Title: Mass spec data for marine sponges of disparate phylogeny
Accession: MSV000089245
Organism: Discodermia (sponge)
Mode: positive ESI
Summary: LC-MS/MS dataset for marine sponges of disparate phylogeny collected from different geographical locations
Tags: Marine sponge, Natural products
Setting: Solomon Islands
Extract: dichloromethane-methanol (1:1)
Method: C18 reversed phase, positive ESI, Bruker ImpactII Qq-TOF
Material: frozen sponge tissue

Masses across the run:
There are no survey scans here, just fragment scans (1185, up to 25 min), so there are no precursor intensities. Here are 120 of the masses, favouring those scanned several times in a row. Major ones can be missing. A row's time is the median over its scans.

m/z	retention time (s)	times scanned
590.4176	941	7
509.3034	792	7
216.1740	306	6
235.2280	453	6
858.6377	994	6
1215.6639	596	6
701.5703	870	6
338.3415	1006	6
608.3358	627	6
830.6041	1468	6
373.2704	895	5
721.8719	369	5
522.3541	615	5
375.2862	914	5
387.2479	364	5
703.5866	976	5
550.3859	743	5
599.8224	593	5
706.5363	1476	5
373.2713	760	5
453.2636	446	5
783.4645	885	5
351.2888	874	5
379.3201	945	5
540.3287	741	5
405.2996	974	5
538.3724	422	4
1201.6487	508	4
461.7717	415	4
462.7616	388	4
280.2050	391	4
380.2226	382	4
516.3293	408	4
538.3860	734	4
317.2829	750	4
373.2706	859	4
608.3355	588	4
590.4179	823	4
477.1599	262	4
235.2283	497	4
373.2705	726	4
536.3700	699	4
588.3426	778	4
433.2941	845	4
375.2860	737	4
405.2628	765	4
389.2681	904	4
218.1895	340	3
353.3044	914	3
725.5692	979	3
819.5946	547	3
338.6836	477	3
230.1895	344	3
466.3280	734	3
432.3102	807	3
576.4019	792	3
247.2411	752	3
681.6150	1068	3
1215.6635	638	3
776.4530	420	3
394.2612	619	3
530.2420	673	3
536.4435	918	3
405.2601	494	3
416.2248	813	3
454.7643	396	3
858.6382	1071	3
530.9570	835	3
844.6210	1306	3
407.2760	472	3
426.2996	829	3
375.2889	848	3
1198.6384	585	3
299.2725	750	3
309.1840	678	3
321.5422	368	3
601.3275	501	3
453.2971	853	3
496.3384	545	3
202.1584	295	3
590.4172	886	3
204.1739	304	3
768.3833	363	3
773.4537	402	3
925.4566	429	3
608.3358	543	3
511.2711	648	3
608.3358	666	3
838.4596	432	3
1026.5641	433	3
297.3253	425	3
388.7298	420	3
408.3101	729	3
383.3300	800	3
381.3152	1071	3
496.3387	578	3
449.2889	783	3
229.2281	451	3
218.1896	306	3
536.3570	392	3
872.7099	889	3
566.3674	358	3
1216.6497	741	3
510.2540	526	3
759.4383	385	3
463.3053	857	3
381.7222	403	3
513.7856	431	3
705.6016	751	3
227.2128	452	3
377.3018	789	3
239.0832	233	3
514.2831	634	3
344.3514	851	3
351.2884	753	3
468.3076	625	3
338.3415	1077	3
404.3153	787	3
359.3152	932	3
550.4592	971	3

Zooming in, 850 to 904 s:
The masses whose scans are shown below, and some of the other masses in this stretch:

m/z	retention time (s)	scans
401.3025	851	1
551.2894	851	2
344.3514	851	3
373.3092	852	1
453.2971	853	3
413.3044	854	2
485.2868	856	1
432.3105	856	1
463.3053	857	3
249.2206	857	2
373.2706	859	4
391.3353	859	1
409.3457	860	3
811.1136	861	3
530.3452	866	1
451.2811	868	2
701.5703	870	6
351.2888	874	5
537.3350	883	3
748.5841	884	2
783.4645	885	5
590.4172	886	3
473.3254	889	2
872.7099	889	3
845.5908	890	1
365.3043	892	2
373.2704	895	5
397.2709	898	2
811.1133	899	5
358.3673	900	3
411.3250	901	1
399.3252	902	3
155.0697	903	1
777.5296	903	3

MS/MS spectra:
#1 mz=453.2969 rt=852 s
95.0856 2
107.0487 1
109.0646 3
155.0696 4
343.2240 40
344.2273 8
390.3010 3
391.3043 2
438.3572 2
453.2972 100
By mass alone: 155.0696 C8H11O3+, 109.0646 C7H9O+.

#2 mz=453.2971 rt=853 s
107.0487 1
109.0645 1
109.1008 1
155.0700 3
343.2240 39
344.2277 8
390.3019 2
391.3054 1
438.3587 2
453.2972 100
Tentative composition C27H42NaO4+. Another ion of the same compound would help confirm this.
Annotated peaks:
  155.0700 = C8H11O3+
  343.2240 = C20H32NaO3+
  453.2972 = C27H42NaO4+ precursor

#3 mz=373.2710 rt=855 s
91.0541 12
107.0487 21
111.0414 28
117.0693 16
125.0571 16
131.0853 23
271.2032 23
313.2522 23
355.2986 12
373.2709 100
Likely formula C22H38O3 ([M+Na]+, ion C22H38NaO3+).
Annotated peaks:
  91.0541 = C7H7+
  107.0487 = C7H7O+
  111.0414 = C4H8NaO2+
  117.0693 = C9H9+
  125.0571 = C5H10NaO2+
  131.0853 = C10H11+
  271.2032 = C17H28NaO+
  313.2522 = C22H33O+
  373.2709 = C22H38NaO3+ precursor

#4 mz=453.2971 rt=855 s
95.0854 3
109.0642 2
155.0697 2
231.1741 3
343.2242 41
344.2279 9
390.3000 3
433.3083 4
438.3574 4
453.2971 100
Tentative composition C27H42NaO4+. Another ion of the same compound would help confirm this.
Annotated peaks:
  95.0854 = C7H11+
  109.0642 = C7H9O+
  155.0697 = C8H11O3+
  231.1741 = C16H23O+
  453.2971 = C27H42NaO4+ precursor

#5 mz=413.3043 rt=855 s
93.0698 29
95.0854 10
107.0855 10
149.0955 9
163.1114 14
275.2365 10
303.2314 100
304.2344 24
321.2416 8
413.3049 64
Tentative composition C27H41O3+.
Annotated peaks:
  93.0698 = C7H9+
  95.0854 = C7H11+
  107.0855 = C8H11+
  149.0955 = C10H13O+
  163.1114 = C11H15O+
  275.2365 = C19H31O+
  303.2314 = C20H31O2+
  321.2416 = C20H33O3+ (C7H8 lost)
  413.3049 = C27H41O3+ precursor

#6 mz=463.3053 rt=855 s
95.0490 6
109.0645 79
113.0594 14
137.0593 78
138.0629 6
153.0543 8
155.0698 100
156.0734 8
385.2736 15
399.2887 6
Ion formula C27H43O6+; adduct and structure open.
Annotated peaks:
  95.0490 = C6H7O+
  109.0645 = C7H9O+
  113.0594 = C6H9O2+
  137.0593 = C8H9O2+
  153.0543 = C8H9O3+
  155.0698 = C8H11O3+
  385.2736 = C25H37O3+ (C2H6O3 lost)
  399.2887 = C26H39O3+ (CH2O2 + H2O lost)

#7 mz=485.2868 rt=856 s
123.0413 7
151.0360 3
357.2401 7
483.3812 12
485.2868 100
Tentative composition C27H42NaO6+.
Annotated peaks:
  123.0413 = C5H8NaO2+
  151.0360 = C6H8NaO3+
  485.2868 = C27H42NaO6+ precursor

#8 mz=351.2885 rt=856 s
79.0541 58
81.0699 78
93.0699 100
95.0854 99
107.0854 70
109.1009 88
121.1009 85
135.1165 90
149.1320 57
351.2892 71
Ion formula C22H39O3+; adduct and structure open.
Annotated peaks:
  79.0541 = C6H7+
  81.0699 = C6H9+
  93.0699 = C7H9+
  95.0854 = C7H11+
  107.0854 = C8H11+
  109.1009 = C8H13+
  121.1009 = C9H13+
  135.1165 = C10H15+
  149.1320 = C11H17+
  351.2892 = C22H39O3+ precursor

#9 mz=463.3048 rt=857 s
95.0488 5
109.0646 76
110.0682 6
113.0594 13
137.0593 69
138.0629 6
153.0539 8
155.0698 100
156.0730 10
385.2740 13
Likely formula C27H42O6 ([M+H]+, ion C27H43O6+).
Annotated peaks:
  95.0488 = C6H7O+
  109.0646 = C7H9O+
  113.0594 = C6H9O2+
  137.0593 = C8H9O2+
  153.0539 = C8H9O3+
  155.0698 = C8H11O3+

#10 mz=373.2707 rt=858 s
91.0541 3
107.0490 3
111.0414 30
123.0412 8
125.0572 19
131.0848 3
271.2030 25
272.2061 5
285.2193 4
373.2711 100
Likely formula C22H38O3 ([M+Na]+, ion C22H38NaO3+).
Annotated peaks:
  91.0541 = C7H7+
  107.0490 = C7H7O+
  111.0414 = C4H8NaO2+
  123.0412 = C5H8NaO2+
  125.0572 = C5H10NaO2+
  131.0848 = C10H11+
  271.2030 = C17H28NaO+
  285.2193 = C20H29O+
  373.2711 = C22H38NaO3+ precursor

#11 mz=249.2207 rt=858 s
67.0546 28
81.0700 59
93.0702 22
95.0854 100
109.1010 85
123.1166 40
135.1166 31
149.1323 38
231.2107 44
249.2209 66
Ion formula C17H29O+; adduct and structure open.
Annotated peaks:
  67.0546 = C5H7+
  81.0700 = C6H9+
  93.0702 = C7H9+
  95.0854 = C7H11+
  109.1010 = C8H13+
  123.1166 = C9H15+
  135.1166 = C10H15+
  149.1323 = C11H17+
  231.2107 = C17H27+ (H2O lost)
  249.2209 = C17H29O+ precursor

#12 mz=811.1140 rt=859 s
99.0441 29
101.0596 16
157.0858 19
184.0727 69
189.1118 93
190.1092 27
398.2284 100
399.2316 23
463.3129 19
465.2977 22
By mass alone: 157.0858 C8H13O3+, 101.0596 C5H9O2+, 99.0441 C5H7O2+.

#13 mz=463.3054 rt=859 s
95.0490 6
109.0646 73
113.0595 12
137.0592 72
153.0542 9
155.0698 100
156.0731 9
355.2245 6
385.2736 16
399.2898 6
Likely formula C27H42O6 ([M+H]+, ion C27H43O6+).
Annotated peaks:
  95.0490 = C6H7O+
  109.0646 = C7H9O+
  113.0595 = C6H9O2+
  137.0592 = C8H9O2+
  153.0542 = C8H9O3+
  155.0698 = C8H11O3+
  385.2736 = C25H37O3+ (C2H6O3 lost)

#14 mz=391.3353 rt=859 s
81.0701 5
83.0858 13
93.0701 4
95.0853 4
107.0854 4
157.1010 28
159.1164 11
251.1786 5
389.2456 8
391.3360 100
Tentative composition C29H43+.
Annotated peaks:
  81.0701 = C6H9+
  83.0858 = C6H11+
  93.0701 = C7H9+
  95.0853 = C7H11+
  107.0854 = C8H11+
  157.1010 = C12H13+
  159.1164 = C12H15+
  251.1786 = C19H23+
  391.3360 = C29H43+ precursor

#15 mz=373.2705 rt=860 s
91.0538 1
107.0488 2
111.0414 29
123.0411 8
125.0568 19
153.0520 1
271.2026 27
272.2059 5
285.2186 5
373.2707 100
Likely formula C22H38O3 ([M+Na]+, ion C22H38NaO3+).
Annotated peaks:
  91.0538 = C7H7+
  107.0488 = C7H7O+
  111.0414 = C4H8NaO2+
  123.0411 = C5H8NaO2+
  125.0568 = C5H10NaO2+
  153.0520 = C6H10NaO3+
  271.2026 = C17H28NaO+
  285.2186 = C18H30NaO+ (C4H8O2 lost)
  373.2707 = C22H38NaO3+ precursor

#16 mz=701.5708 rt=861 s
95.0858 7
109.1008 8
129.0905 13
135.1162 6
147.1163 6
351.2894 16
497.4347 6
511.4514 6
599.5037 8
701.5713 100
Possibly a dimer of the ion at 351.2894. By mass alone: 147.1163 C11H15+, 135.1162 C10H15+, 129.0905 C7H13O2+, 109.1008 C8H13+, 95.0858 C7H11+.

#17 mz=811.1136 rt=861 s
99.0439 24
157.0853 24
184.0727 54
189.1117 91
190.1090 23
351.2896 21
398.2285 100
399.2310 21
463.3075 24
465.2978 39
By mass alone: 157.0853 C8H13O3+, 99.0439 C5H7O2+.

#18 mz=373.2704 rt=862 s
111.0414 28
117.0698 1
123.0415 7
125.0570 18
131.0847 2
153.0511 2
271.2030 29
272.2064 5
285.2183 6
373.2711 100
Likely formula C22H38O3 ([M+Na]+, ion C22H38NaO3+).
Annotated peaks:
  111.0414 = C4H8NaO2+
  117.0698 = C9H9+
  123.0415 = C5H8NaO2+
  125.0570 = C5H10NaO2+
  131.0847 = C10H11+
  153.0511 = C6H10NaO3+
  271.2030 = C17H28NaO+
  285.2183 = C18H30NaO+ (C4H8O2 lost)
  373.2711 = C22H38NaO3+ precursor

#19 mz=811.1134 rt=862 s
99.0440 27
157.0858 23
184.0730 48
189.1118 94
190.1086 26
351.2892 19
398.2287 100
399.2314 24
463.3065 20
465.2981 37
By mass alone: 157.0858 C8H13O3+, 99.0440 C5H7O2+.

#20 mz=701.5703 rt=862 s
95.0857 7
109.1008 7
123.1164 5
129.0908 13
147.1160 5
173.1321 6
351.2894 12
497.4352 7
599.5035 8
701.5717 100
Possibly a dimer of the ion at 351.2894. By mass alone: 173.1321 C13H17+, 147.1160 C11H15+, 129.0908 C7H13O2+, 123.1164 C9H15+, 109.1008 C8H13+, 95.0857 C7H11+.

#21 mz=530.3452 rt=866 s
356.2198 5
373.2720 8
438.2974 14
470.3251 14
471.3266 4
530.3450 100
Likely formula C29H49NO6 ([M+Na]+, ion C29H49NNaO6+). This scan alone may not settle the call.
Annotated peaks:
  373.2720 = C24H37O3+
  470.3251 = C29H44NO4+
  530.3450 = C29H49NNaO6+ precursor

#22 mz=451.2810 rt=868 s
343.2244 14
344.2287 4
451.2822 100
Tentative composition C27H40NaO4+. Another ion of the same compound would help confirm this.

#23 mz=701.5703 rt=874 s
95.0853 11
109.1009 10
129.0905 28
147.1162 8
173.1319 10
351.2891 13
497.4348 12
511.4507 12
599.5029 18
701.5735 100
Formula candidates: C44H77O6+ 0.84. The first would be C44H76O6 as [M+H]+. Under C44H77O6+: peaks explained: 599.5029 C39H67O4+, 511.4507 C35H59O2+, 497.4348 C34H57O2+, 351.2891 C22H39O3+, 173.1319 C13H17+, 147.1162 C11H15+, 129.0905 C7H13O2+, 109.1009 C8H13+, 95.0853 C7H11+.

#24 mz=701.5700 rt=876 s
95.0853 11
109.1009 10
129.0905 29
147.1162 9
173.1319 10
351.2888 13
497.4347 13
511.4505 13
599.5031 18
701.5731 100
Formula candidates: C44H77O6+ 0.85. The first would be C44H76O6 as [M+H]+. Under C44H77O6+: fragment formulas: 599.5031 C39H67O4+, 511.4505 C35H59O2+, 497.4347 C34H57O2+, 351.2888 C22H39O3+, 173.1319 C13H17+, 147.1162 C11H15+, 129.0905 C7H13O2+, 109.1009 C8H13+, 95.0853 C7H11+.

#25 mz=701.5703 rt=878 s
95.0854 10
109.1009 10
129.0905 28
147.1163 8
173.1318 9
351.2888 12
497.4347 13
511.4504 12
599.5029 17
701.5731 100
Formula candidates: C44H77O6+ 0.85. The first would be C44H76O6 as [M+H]+. Under C44H77O6+: assigned product ions: 599.5029 C39H67O4+, 511.4504 C35H59O2+, 497.4347 C34H57O2+, 351.2888 C22H39O3+, 173.1318 C13H17+, 147.1163 C11H15+, 129.0905 C7H13O2+, 109.1009 C8H13+, 95.0854 C7H11+.

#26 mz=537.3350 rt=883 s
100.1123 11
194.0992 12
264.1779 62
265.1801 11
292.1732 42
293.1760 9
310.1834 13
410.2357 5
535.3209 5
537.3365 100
By mass alone: 100.1123 C6H14N+.

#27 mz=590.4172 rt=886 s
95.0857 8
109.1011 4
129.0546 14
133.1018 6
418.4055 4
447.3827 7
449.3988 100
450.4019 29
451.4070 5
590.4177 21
Ion formula C31H61NO7P+; adduct and structure open.
Annotated peaks:
  95.0857 = C7H11+
  109.1011 = C8H13+
  129.0546 = C6H9O3+
  447.3827 = C29H51O3+
  449.3988 = C29H53O3+
  590.4177 = C31H61NO7P+ precursor

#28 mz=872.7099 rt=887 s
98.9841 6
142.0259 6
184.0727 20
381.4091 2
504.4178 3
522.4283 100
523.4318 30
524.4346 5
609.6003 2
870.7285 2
Tentative composition C50H99NO8P+.
Annotated peaks:
  98.9841 = H4O4P+
  142.0259 = C2H9NO4P+
  184.0727 = C5H15NO4P+
  522.4283 = C28H61NO5P+

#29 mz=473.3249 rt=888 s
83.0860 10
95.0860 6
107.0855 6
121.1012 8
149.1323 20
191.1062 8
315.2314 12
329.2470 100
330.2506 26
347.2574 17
Tentative composition C29H45O5+.
Annotated peaks:
  83.0860 = C6H11+
  95.0860 = C7H11+
  107.0855 = C8H11+
  121.1012 = C9H13+
  149.1323 = C11H17+
  191.1062 = C12H15O2+
  315.2314 = C21H31O2+
  329.2470 = C22H33O2+
  347.2574 = C22H35O3+

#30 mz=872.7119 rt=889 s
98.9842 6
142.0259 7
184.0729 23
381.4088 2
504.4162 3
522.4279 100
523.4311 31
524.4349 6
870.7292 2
Tentative composition C50H99NO8P+.
Annotated peaks:
  98.9842 = H4O4P+
  142.0259 = C2H9NO4P+
  184.0729 = C5H15NO4P+
  522.4279 = C28H61NO5P+

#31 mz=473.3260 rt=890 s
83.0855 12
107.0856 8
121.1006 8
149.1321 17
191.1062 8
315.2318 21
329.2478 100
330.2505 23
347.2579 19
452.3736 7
Tentative composition C29H45O5+.

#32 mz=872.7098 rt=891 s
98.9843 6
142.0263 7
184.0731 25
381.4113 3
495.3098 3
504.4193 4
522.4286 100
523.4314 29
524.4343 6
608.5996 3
Tentative composition C50H99NO8P+.

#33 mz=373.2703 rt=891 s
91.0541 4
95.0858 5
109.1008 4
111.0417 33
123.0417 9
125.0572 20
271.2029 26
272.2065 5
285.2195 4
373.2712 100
Likely formula C22H38O3 ([M+Na]+, ion C22H38NaO3+).
Annotated peaks:
  91.0541 = C7H7+
  95.0858 = C7H11+
  109.1008 = C8H13+
  111.0417 = C4H8NaO2+
  123.0417 = C5H8NaO2+
  125.0572 = C5H10NaO2+
  271.2029 = C17H28NaO+
  285.2195 = C20H29O+
  373.2712 = C22H38NaO3+ precursor

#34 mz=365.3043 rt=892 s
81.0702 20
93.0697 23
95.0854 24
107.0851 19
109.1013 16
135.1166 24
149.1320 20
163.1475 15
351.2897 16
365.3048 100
Ion formula C23H41O3+; adduct and structure open.
Annotated peaks:
  81.0702 = C6H9+
  93.0697 = C7H9+
  95.0854 = C7H11+
  107.0851 = C8H11+
  109.1013 = C8H13+
  135.1166 = C10H15+
  149.1320 = C11H17+
  163.1475 = C12H19+
  365.3048 = C23H41O3+ precursor

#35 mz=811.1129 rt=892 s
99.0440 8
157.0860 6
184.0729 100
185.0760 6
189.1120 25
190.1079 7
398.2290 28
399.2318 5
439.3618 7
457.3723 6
By mass alone: 157.0860 C8H13O3+, 99.0440 C5H7O2+.

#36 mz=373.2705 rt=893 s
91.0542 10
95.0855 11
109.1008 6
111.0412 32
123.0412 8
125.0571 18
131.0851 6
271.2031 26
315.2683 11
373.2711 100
Likely formula C22H38O3 ([M+Na]+, ion C22H38NaO3+).
Annotated peaks:
  91.0542 = C7H7+
  95.0855 = C7H11+
  109.1008 = C8H13+
  111.0412 = C4H8NaO2+
  123.0412 = C5H8NaO2+
  125.0571 = C5H10NaO2+
  131.0851 = C10H11+
  271.2031 = C17H28NaO+
  315.2683 = C22H35O+
  373.2711 = C22H38NaO3+ precursor

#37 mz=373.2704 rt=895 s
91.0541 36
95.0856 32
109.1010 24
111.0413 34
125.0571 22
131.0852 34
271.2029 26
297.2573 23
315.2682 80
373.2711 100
Likely formula C22H38O3 ([M+Na]+, ion C22H38NaO3+). This scan alone may not settle the call.
Annotated peaks:
  91.0541 = C7H7+
  95.0856 = C7H11+
  109.1010 = C8H13+
  111.0413 = C4H8NaO2+
  125.0571 = C5H10NaO2+
  131.0852 = C10H11+
  271.2029 = C17H28NaO+
  297.2573 = C22H33+
  315.2682 = C22H35O+
  373.2711 = C22H38NaO3+ precursor

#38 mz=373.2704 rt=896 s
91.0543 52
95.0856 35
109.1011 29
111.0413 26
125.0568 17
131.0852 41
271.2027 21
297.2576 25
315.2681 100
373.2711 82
Likely formula C22H38O3 ([M+Na]+, ion C22H38NaO3+). This scan alone may not settle the call.
Annotated peaks:
  91.0543 = C7H7+
  95.0856 = C7H11+
  109.1011 = C8H13+
  111.0413 = C4H8NaO2+
  125.0568 = C5H10NaO2+
  131.0852 = C10H11+
  271.2027 = C17H28NaO+
  297.2576 = C22H33+
  315.2681 = C22H35O+
  373.2711 = C22H38NaO3+ precursor

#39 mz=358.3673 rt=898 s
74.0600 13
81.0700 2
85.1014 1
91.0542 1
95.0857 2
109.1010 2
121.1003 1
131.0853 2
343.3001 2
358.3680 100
Likely formula C22H47NO2 ([M+H]+, ion C22H48NO2+).
Annotated peaks:
  74.0600 = C3H8NO+
  81.0700 = C6H9+
  85.1014 = C6H13+
  95.0857 = C7H11+
  109.1010 = C8H13+
  121.1003 = C9H13+
  358.3680 = C22H48NO2+ precursor

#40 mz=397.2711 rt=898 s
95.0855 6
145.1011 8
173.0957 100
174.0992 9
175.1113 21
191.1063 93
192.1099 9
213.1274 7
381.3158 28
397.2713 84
Tentative composition C24H38NaO3+.
Annotated peaks:
  95.0855 = C7H11+
  145.1011 = C11H13+
  173.0957 = C12H13O+
  175.1113 = C12H15O+
  191.1063 = C12H15O2+
  213.1274 = C15H17O+
  397.2713 = C24H38NaO3+ precursor

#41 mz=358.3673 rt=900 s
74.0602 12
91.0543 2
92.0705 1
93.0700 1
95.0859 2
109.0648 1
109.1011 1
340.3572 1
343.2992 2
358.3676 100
Likely formula C22H47NO2 ([M+H]+, ion C22H48NO2+).
Annotated peaks:
  74.0602 = C3H8NO+
  92.0705 = C3H10NO2+
  93.0700 = C7H9+
  95.0859 = C7H11+
  109.1011 = C8H13+
  340.3572 = C22H46NO+ (H2O lost)
  358.3676 = C22H48NO2+ precursor

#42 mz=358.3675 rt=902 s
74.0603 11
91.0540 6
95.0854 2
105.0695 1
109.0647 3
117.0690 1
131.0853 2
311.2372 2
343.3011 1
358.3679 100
Likely formula C22H47NO2 ([M+H]+, ion C22H48NO2+).

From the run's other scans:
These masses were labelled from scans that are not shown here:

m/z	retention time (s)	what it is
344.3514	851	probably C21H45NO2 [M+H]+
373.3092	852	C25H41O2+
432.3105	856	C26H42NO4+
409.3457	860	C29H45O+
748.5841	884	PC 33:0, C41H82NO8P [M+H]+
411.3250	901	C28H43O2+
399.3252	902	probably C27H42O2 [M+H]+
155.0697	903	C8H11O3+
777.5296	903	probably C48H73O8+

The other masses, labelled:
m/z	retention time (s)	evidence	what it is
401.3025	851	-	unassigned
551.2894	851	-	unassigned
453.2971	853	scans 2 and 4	tentatively C27H42NaO4+
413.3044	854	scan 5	tentatively C27H41O3+
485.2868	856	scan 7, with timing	probably [M+Na]+ of the molecule that gives 463.3053 (C27H42O6)
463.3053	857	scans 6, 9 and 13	probably C27H42O6 [M+H]+
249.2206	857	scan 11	C17H29O+
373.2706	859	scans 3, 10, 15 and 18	probably C22H38O3 [M+Na]+
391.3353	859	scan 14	tentatively C29H43+
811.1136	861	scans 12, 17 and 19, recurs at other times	unassigned (perhaps background, or a peak's tail)
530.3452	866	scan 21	probably C29H49NO6 [M+Na]+
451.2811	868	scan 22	tentatively C27H40NaO4+
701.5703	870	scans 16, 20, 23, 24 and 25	unassigned
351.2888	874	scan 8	C22H39O3+
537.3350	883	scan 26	unassigned
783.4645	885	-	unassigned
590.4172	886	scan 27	C31H61NO7P+
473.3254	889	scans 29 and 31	tentatively C29H45O5+
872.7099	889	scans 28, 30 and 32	tentatively C50H99NO8P+
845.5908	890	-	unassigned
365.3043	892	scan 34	C23H41O3+
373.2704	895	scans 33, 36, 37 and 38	probably C22H38O3 [M+Na]+
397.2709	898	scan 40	tentatively C24H38NaO3+
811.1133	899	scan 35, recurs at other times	unassigned (perhaps background, or a peak's tail)
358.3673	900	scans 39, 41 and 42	probably C22H47NO2 [M+H]+

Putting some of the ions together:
- At 857 s, 2 masses probably come from one molecule, C27H42O6: 463.3053 [M+H]+ and 485.2868 [M+Na]+.